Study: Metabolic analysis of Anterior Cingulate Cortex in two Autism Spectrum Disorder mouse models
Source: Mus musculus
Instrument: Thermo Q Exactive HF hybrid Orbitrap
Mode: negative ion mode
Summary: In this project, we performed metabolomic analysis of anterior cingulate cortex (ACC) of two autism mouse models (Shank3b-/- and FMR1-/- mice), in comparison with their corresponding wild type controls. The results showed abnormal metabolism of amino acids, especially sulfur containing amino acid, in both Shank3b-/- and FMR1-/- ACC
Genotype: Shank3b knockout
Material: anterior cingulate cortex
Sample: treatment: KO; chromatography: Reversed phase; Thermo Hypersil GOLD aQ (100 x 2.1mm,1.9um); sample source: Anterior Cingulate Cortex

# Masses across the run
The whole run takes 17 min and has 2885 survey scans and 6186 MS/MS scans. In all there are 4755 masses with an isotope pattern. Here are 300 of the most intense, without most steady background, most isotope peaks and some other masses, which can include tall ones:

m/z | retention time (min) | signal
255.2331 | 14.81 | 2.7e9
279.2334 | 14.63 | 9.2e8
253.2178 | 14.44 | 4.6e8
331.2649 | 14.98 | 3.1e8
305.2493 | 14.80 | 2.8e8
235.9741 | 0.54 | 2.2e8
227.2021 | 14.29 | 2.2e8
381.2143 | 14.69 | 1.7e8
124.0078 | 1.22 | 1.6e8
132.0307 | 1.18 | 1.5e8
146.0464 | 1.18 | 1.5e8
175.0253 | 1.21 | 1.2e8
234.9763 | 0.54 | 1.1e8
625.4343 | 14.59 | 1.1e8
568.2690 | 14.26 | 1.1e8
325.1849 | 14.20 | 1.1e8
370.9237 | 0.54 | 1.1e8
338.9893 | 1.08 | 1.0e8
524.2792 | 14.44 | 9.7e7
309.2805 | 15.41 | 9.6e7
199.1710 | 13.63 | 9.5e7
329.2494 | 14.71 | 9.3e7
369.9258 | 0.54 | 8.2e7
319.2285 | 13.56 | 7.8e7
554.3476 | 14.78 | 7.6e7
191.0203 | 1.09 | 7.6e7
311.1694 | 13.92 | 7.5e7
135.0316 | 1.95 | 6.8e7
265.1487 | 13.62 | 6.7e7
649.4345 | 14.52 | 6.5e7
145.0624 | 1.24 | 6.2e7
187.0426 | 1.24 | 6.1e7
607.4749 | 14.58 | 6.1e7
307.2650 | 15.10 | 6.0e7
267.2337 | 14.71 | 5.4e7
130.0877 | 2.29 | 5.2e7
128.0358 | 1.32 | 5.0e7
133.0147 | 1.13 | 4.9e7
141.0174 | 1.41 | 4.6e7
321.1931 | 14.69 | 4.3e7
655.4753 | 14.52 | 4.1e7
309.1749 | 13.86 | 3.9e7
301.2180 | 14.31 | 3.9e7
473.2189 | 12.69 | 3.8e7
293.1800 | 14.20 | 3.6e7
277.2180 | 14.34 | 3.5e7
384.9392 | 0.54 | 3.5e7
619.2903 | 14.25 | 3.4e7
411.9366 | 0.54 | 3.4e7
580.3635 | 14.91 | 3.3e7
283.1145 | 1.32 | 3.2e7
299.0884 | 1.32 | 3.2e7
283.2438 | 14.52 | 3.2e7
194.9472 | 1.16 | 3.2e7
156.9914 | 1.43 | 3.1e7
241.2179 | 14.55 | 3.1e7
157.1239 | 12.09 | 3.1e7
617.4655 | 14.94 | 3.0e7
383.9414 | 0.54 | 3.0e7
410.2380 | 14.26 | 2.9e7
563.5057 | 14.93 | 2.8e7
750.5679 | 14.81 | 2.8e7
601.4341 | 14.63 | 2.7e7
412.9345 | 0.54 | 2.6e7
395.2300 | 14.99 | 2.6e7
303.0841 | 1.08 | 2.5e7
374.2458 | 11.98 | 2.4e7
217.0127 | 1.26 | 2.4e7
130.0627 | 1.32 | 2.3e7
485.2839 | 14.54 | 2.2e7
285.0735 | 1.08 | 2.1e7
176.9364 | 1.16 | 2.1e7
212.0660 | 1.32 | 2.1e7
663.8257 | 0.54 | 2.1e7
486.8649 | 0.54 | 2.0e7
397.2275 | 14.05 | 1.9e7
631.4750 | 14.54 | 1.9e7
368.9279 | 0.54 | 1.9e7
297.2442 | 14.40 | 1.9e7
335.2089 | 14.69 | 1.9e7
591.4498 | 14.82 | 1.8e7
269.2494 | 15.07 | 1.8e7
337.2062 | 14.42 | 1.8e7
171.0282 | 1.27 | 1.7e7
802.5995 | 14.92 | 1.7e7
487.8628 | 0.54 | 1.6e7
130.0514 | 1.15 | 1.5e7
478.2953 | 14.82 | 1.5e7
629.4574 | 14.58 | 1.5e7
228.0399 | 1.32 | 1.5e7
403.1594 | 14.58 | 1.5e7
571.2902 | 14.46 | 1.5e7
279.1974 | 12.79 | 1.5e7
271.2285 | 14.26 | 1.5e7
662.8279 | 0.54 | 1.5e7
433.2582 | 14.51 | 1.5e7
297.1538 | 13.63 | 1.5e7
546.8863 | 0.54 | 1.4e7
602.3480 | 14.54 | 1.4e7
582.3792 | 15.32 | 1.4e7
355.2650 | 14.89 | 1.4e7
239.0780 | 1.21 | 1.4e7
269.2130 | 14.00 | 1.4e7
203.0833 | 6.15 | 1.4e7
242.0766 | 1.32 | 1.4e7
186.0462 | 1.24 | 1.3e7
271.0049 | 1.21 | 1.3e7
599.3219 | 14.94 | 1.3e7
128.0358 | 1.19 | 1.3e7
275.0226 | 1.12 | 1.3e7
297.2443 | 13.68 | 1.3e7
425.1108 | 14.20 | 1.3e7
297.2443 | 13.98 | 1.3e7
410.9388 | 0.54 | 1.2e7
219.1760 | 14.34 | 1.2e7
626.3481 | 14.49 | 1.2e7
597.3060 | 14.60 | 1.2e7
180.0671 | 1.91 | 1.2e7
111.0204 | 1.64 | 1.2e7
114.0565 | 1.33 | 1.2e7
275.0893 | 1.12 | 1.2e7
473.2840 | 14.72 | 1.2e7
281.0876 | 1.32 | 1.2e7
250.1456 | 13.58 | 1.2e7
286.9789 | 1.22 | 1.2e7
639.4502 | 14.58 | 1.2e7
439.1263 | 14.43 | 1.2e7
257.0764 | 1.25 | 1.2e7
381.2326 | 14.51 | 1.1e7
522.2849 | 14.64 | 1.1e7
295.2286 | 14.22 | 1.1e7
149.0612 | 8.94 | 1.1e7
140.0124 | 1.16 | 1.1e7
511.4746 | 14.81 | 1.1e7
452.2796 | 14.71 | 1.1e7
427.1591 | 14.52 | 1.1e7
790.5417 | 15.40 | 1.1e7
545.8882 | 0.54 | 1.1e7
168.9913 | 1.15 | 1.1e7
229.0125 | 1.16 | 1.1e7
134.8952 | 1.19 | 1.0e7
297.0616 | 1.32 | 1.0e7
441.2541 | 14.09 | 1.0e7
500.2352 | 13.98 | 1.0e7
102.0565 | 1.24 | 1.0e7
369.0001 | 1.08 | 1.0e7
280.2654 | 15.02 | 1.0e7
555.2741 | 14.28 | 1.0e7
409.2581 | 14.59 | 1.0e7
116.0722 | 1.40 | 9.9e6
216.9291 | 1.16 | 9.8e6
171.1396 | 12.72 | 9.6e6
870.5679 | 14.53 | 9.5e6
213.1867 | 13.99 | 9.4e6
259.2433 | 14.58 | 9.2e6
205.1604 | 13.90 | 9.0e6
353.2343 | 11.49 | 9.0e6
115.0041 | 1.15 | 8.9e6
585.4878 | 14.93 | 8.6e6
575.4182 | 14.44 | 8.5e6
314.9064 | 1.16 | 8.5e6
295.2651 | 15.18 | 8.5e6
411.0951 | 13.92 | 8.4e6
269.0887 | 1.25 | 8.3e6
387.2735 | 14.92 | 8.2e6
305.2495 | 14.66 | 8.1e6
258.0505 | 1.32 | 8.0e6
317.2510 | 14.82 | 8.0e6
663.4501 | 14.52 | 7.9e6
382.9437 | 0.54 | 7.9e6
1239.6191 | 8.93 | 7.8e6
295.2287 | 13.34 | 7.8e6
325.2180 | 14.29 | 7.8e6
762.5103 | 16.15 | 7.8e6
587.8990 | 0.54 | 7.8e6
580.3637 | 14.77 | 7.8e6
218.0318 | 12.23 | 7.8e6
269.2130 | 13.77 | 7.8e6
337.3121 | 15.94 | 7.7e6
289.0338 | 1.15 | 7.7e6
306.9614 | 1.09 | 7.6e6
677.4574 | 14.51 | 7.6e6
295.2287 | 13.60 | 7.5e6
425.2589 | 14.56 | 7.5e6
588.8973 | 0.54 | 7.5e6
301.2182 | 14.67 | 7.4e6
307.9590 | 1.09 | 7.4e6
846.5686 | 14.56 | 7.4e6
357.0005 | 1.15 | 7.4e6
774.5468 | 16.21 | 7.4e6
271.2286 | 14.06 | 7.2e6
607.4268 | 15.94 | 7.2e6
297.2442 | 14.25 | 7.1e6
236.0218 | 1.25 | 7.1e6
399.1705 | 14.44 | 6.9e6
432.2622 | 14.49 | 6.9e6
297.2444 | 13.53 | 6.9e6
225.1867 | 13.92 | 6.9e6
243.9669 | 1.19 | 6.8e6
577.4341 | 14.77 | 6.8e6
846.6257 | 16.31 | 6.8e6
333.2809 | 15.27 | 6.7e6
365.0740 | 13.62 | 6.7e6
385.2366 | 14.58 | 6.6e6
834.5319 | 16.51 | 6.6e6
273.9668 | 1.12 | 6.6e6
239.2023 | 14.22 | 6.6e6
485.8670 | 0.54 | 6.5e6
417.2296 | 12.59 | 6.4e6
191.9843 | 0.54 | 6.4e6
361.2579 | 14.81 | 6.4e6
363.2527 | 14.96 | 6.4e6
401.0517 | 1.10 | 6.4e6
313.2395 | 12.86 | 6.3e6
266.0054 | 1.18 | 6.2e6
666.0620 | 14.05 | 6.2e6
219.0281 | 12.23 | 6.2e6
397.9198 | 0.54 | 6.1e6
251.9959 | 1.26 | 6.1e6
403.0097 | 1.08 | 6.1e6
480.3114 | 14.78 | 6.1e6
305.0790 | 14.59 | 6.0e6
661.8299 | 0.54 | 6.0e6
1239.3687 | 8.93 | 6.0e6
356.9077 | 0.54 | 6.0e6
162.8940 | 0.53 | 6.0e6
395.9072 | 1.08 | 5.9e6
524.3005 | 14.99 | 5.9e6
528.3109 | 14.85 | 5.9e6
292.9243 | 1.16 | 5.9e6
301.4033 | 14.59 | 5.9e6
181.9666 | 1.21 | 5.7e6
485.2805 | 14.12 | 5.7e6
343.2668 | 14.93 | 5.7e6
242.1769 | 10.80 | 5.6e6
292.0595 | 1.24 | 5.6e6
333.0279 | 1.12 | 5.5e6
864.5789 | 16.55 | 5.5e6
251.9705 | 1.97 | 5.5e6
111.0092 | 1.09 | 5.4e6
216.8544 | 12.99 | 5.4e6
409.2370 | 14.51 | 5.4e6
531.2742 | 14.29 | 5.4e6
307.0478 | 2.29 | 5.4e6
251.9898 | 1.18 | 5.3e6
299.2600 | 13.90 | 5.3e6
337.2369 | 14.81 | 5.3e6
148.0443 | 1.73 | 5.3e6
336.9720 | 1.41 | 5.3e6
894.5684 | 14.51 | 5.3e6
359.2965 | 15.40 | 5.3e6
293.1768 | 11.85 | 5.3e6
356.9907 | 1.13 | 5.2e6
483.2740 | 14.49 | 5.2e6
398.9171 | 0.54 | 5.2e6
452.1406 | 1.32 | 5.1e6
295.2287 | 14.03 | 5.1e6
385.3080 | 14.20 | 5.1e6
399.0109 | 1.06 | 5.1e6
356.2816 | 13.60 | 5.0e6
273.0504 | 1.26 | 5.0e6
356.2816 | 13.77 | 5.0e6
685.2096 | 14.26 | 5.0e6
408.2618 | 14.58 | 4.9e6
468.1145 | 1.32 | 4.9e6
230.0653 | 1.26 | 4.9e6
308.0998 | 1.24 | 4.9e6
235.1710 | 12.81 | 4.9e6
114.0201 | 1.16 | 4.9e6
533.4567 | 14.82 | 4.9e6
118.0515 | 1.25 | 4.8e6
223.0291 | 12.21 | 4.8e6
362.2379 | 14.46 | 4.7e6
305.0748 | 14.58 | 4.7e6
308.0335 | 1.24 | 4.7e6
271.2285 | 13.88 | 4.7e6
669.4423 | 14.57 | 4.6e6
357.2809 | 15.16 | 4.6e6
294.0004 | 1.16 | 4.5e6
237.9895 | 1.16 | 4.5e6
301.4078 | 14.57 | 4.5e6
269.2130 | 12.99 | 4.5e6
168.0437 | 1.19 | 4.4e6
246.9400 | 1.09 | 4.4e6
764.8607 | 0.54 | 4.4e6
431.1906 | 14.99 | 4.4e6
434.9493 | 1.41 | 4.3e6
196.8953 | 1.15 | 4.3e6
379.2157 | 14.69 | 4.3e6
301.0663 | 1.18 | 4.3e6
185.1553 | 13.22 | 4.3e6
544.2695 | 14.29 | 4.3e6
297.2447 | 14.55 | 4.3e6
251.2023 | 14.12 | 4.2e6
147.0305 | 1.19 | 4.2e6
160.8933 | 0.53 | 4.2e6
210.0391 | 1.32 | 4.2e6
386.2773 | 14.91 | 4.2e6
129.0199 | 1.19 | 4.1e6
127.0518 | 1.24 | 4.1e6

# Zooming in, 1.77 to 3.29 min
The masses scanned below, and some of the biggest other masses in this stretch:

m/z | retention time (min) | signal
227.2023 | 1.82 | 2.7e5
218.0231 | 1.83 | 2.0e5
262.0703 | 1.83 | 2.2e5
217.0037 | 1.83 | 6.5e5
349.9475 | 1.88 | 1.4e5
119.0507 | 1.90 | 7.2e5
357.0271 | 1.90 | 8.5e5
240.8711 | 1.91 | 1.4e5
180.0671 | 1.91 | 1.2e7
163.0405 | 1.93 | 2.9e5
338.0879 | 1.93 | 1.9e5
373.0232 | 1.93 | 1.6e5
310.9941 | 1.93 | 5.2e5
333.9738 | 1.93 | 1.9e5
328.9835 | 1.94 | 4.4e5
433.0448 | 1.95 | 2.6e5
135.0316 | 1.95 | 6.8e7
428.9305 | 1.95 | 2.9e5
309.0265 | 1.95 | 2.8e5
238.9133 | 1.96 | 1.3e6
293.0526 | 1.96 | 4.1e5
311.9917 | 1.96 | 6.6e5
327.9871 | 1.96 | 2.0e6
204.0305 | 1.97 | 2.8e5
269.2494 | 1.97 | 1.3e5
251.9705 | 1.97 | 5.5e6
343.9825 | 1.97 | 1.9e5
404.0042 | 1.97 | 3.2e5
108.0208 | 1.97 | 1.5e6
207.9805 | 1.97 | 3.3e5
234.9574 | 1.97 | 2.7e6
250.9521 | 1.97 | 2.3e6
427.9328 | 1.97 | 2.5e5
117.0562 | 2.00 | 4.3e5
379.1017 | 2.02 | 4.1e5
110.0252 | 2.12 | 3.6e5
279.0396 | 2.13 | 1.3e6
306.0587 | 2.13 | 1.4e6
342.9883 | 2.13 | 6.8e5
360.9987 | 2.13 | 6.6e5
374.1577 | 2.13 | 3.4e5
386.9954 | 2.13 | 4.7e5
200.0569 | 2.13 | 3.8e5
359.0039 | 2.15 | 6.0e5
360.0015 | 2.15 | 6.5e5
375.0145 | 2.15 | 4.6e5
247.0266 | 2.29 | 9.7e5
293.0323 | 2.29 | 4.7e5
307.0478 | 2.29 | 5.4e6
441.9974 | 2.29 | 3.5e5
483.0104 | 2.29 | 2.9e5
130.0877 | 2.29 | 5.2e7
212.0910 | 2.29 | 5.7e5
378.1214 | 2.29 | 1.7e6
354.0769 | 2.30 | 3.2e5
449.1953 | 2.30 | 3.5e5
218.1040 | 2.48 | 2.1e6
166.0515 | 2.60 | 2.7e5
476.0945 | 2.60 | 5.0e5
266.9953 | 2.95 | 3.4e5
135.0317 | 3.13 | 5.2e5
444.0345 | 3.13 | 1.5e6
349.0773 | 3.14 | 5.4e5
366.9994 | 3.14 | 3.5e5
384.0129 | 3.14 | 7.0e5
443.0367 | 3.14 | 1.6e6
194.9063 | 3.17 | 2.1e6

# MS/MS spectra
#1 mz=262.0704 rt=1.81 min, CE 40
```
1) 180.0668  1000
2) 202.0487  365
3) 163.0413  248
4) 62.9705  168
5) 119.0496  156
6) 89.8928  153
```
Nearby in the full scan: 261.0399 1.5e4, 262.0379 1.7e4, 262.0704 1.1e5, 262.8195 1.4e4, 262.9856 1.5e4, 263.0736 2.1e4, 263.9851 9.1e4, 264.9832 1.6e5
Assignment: Mass differences fit C2H4O2 to 202.0487. Candidate ion formulas, none certain: C11H11F3NO3-, score 0.13.

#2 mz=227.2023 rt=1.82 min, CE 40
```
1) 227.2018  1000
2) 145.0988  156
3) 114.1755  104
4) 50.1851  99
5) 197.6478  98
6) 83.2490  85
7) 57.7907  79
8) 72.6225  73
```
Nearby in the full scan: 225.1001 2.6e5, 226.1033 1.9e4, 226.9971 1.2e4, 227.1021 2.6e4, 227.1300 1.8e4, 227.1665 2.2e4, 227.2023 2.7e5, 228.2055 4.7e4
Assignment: Ion formula probably C14H27O2-. This scan alone may not settle the call.

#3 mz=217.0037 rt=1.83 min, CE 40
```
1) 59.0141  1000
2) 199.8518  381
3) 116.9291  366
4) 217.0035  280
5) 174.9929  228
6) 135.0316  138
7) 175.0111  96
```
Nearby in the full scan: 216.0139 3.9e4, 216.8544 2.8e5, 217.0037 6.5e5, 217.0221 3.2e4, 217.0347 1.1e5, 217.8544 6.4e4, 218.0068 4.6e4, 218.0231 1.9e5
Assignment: Mass differences fit C2H2O to 174.9929.

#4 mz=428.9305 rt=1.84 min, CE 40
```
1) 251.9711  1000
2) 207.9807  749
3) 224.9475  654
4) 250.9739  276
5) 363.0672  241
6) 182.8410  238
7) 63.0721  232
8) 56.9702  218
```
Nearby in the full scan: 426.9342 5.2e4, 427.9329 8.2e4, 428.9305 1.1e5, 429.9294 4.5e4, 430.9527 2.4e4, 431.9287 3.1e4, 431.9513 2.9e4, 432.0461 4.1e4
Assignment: Probably not a sample metabolite as such: copper adduct ion, CuC16H7O9Na-.

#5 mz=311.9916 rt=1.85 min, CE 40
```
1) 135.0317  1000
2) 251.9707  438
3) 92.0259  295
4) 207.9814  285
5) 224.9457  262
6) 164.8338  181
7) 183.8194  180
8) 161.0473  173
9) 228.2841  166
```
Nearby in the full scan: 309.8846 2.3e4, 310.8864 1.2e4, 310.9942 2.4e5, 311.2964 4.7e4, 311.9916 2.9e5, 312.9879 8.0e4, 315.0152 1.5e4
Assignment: Mass differences fit C2H4O2 to 251.9707.

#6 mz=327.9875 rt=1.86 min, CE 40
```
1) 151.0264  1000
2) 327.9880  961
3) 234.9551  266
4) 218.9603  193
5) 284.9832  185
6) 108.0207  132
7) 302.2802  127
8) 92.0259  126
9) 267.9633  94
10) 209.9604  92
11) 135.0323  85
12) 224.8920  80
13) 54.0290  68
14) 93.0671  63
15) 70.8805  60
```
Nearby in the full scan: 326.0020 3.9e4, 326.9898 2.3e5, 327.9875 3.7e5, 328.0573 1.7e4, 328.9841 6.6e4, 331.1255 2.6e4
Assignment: Not annotated.

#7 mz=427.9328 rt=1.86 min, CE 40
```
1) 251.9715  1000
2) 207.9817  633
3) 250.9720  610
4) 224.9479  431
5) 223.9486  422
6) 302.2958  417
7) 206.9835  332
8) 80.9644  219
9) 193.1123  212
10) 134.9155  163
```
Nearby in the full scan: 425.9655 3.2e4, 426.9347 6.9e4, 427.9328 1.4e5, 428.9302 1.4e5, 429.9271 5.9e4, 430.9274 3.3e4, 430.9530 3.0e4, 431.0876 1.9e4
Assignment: Likely inorganic or metal-containing ion.

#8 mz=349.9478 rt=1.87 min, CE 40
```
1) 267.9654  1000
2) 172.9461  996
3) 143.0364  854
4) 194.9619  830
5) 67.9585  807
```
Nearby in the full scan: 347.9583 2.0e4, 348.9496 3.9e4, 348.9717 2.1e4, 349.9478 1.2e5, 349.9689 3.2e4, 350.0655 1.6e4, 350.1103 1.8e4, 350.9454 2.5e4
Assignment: Likely inorganic or metal-containing ion.

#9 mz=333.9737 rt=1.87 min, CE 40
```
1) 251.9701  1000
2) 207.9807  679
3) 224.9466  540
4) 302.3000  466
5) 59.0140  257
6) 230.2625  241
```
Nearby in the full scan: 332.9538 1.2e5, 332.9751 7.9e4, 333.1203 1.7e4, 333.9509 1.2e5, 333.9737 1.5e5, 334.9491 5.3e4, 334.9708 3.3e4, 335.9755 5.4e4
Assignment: Likely inorganic or metal-containing ion. This scan alone may not settle the call.

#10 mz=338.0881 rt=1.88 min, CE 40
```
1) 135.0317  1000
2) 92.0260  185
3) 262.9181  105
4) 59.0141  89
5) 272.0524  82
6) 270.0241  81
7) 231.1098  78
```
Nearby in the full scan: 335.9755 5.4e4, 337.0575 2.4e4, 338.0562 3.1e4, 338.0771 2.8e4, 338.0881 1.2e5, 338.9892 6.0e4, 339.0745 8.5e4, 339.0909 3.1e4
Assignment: Ion formula probably C14H11F3N5O2-. This scan alone may not settle the call.
Peak assignments:
- 135.0317: C5H3N4O-
- 59.0141: C2H3O2-

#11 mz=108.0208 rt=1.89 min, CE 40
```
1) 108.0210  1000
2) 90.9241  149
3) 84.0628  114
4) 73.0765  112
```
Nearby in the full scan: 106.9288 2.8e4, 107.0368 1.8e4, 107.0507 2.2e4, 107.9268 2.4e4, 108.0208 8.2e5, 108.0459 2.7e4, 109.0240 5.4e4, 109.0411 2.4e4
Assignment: The ion is C4H2N3O-. Possibly formed in the source.

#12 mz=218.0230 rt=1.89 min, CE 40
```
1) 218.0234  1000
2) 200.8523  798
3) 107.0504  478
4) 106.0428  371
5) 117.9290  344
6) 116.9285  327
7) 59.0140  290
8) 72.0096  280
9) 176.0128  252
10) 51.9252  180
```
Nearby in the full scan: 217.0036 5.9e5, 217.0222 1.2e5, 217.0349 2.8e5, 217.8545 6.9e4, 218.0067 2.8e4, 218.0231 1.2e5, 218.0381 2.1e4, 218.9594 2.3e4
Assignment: Mass differences fit C2H2O to 176.0128. The spectrum may be mixed.

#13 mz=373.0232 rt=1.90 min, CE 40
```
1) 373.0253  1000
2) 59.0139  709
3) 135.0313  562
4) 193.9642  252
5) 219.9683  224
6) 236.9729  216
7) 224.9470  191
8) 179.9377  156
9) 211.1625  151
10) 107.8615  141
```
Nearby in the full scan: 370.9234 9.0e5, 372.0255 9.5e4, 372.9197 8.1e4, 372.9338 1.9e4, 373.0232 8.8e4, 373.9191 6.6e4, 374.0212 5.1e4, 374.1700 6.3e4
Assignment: Not annotated. The spectrum may be mixed.

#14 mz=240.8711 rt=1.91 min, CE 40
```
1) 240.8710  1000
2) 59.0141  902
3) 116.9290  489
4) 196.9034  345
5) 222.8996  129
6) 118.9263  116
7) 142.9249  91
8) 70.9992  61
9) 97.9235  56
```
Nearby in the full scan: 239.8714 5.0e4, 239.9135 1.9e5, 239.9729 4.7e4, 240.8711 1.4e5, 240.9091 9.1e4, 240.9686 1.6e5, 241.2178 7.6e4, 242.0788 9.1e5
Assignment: Likely inorganic or metal-containing ion. The spectrum may be mixed.

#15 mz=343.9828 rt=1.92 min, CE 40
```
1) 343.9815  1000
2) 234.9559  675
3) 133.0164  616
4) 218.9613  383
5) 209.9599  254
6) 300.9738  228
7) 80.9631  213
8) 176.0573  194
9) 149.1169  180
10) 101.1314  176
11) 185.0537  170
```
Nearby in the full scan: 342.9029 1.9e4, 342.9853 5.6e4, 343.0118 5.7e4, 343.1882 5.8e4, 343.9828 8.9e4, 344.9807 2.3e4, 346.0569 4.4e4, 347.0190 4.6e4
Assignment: Likely inorganic or metal-containing ion.

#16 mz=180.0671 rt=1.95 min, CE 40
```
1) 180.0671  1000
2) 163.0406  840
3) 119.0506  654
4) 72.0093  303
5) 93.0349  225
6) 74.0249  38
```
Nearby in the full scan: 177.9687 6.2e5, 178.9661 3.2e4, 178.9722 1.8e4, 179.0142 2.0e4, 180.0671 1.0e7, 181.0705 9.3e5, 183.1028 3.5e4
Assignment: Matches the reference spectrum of Tyrosine. Formula C9H11NO3, ion [M-H]-, structure NC(Cc1ccc(O)cc1)C(=O)O.
Peak assignments:
- 180.0671: C9H10NO3- (precursor)
- 163.0406: C9H7O3- loss of NH3
- 119.0506: C8H7O- loss of CH3NO2
- 93.0349: C6H5O- loss of C3H5NO2
- 74.0249: C2H4NO2- glycinate
- 72.0093: C2H2NO2-

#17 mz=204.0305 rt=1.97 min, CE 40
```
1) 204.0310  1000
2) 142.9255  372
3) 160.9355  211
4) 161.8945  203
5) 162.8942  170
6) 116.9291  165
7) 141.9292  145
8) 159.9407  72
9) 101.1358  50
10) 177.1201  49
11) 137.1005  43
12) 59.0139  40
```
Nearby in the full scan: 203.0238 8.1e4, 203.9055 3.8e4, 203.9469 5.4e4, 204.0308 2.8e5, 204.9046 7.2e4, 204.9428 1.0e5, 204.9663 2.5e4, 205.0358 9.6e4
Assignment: Likely inorganic or metal-containing ion.

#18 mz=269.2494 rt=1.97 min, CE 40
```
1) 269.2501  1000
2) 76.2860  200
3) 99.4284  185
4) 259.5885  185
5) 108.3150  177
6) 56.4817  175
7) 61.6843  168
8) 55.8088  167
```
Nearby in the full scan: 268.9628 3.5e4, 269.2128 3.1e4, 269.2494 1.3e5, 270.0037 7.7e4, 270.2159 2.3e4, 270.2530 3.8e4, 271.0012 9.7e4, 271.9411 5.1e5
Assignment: Ion formula probably C17H33O2-. This scan alone may not settle the call.

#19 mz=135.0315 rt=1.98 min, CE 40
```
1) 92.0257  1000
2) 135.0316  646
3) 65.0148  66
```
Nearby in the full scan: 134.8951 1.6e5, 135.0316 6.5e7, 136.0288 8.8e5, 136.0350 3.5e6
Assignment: The ion is C5H3N4O-. This scan alone may not settle the call.
Peak assignments:
- 135.0316: C5H3N4O- (precursor)
- 92.0257: C4H2N3- loss of HNCO
- 65.0148: C3HN2- loss of C2H2N2O

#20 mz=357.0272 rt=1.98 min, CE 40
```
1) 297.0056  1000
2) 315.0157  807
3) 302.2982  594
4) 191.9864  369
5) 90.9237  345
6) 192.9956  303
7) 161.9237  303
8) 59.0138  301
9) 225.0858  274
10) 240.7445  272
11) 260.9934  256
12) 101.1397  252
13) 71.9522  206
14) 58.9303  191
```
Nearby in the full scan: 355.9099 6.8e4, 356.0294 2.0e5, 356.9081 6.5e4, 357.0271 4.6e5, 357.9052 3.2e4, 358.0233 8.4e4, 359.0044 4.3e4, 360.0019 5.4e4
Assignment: Mass differences fit C2H2O to 315.0157, C2H4O2 to 297.0056.

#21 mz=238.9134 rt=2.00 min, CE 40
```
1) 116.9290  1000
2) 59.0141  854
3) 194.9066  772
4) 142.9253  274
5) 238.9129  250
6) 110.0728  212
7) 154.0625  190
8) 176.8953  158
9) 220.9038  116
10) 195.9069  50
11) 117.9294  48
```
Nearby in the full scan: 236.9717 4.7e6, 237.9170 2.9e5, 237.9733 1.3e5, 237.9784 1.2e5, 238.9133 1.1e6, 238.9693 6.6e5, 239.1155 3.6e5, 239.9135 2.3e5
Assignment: Likely inorganic or metal-containing ion. The spectrum may be mixed.

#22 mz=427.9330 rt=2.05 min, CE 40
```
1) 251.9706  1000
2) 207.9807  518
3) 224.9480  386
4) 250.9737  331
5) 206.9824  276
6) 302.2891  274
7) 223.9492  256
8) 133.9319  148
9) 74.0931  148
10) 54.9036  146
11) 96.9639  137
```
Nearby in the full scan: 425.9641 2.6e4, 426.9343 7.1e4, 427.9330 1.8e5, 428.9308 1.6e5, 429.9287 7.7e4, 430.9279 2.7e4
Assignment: Likely inorganic or metal-containing ion.

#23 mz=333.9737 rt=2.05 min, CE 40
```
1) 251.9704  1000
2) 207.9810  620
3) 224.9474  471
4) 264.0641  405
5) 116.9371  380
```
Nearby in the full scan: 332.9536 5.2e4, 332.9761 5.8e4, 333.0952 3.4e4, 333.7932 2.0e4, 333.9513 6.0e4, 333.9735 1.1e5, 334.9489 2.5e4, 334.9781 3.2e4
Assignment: Likely inorganic or metal-containing ion.

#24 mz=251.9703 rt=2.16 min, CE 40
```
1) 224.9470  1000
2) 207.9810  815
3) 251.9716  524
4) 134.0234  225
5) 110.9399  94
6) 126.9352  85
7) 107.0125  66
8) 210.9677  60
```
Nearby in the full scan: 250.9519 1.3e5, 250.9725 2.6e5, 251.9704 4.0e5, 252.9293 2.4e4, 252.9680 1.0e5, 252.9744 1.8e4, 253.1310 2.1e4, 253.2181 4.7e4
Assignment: Likely inorganic or metal-containing ion.

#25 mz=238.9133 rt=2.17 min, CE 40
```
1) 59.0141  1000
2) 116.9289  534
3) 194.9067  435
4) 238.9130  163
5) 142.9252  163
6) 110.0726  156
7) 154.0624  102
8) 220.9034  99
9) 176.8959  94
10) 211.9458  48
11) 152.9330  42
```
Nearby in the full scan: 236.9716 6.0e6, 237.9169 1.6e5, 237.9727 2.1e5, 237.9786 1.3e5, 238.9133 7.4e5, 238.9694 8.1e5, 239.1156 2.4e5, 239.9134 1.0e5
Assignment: Likely inorganic or metal-containing ion. The spectrum may be mixed.

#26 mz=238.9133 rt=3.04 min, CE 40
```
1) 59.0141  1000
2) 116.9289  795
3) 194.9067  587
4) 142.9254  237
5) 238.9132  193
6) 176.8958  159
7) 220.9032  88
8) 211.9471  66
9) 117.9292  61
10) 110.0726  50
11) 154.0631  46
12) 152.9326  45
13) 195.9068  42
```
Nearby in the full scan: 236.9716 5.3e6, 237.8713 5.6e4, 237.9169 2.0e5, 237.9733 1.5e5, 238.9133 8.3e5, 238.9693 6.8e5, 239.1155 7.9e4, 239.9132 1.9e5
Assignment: Likely inorganic or metal-containing ion. The spectrum may be mixed.

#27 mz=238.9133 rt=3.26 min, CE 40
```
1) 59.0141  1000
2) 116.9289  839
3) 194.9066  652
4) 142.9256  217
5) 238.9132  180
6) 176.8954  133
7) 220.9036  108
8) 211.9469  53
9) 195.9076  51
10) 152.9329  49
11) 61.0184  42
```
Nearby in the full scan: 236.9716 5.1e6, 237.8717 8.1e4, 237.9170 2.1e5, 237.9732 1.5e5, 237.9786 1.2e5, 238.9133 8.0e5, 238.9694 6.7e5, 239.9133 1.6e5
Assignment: Likely inorganic or metal-containing ion. The spectrum may be mixed.

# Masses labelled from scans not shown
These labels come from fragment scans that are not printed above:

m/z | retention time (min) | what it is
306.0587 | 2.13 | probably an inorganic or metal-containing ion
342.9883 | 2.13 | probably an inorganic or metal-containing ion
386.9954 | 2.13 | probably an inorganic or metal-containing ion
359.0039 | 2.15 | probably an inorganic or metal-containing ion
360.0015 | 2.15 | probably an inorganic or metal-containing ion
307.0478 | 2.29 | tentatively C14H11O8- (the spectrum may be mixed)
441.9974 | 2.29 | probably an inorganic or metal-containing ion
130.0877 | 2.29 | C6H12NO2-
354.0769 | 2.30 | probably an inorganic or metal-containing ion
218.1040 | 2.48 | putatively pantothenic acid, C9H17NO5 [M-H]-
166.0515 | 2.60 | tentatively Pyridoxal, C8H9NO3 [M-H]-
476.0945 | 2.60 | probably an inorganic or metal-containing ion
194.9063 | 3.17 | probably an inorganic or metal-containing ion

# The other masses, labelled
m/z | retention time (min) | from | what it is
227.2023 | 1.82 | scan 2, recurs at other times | tentatively C14H27O2- (perhaps background, or a peak's tail)
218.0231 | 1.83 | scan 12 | no label
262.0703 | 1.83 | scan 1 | no label
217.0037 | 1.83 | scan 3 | no label
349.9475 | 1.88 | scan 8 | probably an inorganic or metal-containing ion
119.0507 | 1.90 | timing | probably an in-source fragment of the molecule that gives 180.0671 (putatively Tyrosine)
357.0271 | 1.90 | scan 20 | no label
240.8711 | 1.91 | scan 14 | probably an inorganic or metal-containing ion
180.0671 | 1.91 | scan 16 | putatively Tyrosine, C9H11NO3 [M-H]-
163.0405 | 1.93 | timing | probably an in-source fragment of the molecule that gives 180.0671 (putatively Tyrosine)
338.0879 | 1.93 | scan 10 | tentatively C14H11F3N5O2-
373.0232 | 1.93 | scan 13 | no label
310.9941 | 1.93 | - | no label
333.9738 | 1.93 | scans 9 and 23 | probably an inorganic or metal-containing ion
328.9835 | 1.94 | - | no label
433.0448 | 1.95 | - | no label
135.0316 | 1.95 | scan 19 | probably C5H3N4O-
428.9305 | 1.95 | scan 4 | probably a copper adduct ion
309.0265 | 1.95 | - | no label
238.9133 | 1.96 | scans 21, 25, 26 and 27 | probably an inorganic or metal-containing ion
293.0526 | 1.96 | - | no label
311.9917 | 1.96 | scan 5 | no label
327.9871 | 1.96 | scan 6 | no label
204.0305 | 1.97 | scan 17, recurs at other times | probably an inorganic or metal-containing ion (perhaps background, or a peak's tail)
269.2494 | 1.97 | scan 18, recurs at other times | tentatively C17H33O2- (perhaps background, or a peak's tail)
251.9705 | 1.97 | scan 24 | probably an inorganic or metal-containing ion
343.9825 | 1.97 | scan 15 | probably an inorganic or metal-containing ion
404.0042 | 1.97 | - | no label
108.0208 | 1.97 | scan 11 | probably C4H2N3O-
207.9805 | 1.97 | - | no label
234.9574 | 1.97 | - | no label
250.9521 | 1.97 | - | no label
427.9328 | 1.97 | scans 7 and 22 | probably an inorganic or metal-containing ion
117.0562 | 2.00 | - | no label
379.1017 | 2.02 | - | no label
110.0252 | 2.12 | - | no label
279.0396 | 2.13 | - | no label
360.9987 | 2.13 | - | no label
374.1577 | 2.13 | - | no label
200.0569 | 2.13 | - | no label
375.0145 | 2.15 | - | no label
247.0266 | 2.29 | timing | probably [M-H]- of the molecule that gives 307.0478 (tentatively C12H8O6)
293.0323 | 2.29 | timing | probably [M+HCOO]- of the molecule that gives 307.0478 (tentatively C12H8O6)
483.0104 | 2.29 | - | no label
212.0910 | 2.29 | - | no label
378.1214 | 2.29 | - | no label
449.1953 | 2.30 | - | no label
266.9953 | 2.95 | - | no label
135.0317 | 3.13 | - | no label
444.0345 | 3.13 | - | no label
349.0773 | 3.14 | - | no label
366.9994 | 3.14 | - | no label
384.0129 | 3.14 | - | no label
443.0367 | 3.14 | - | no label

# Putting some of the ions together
- At 1.91 min, 3 masses probably come from one molecule, putatively Tyrosine (C9H11NO3): 180.0671 [M-H]-, 119.0507 fragment and 163.0405 fragment.
- At 2.29 min, 3 masses probably come from one molecule, C12H8O6: 307.0478 [M+CH3COO]-, 247.0266 [M-H]- and 293.0323 [M+HCOO]-.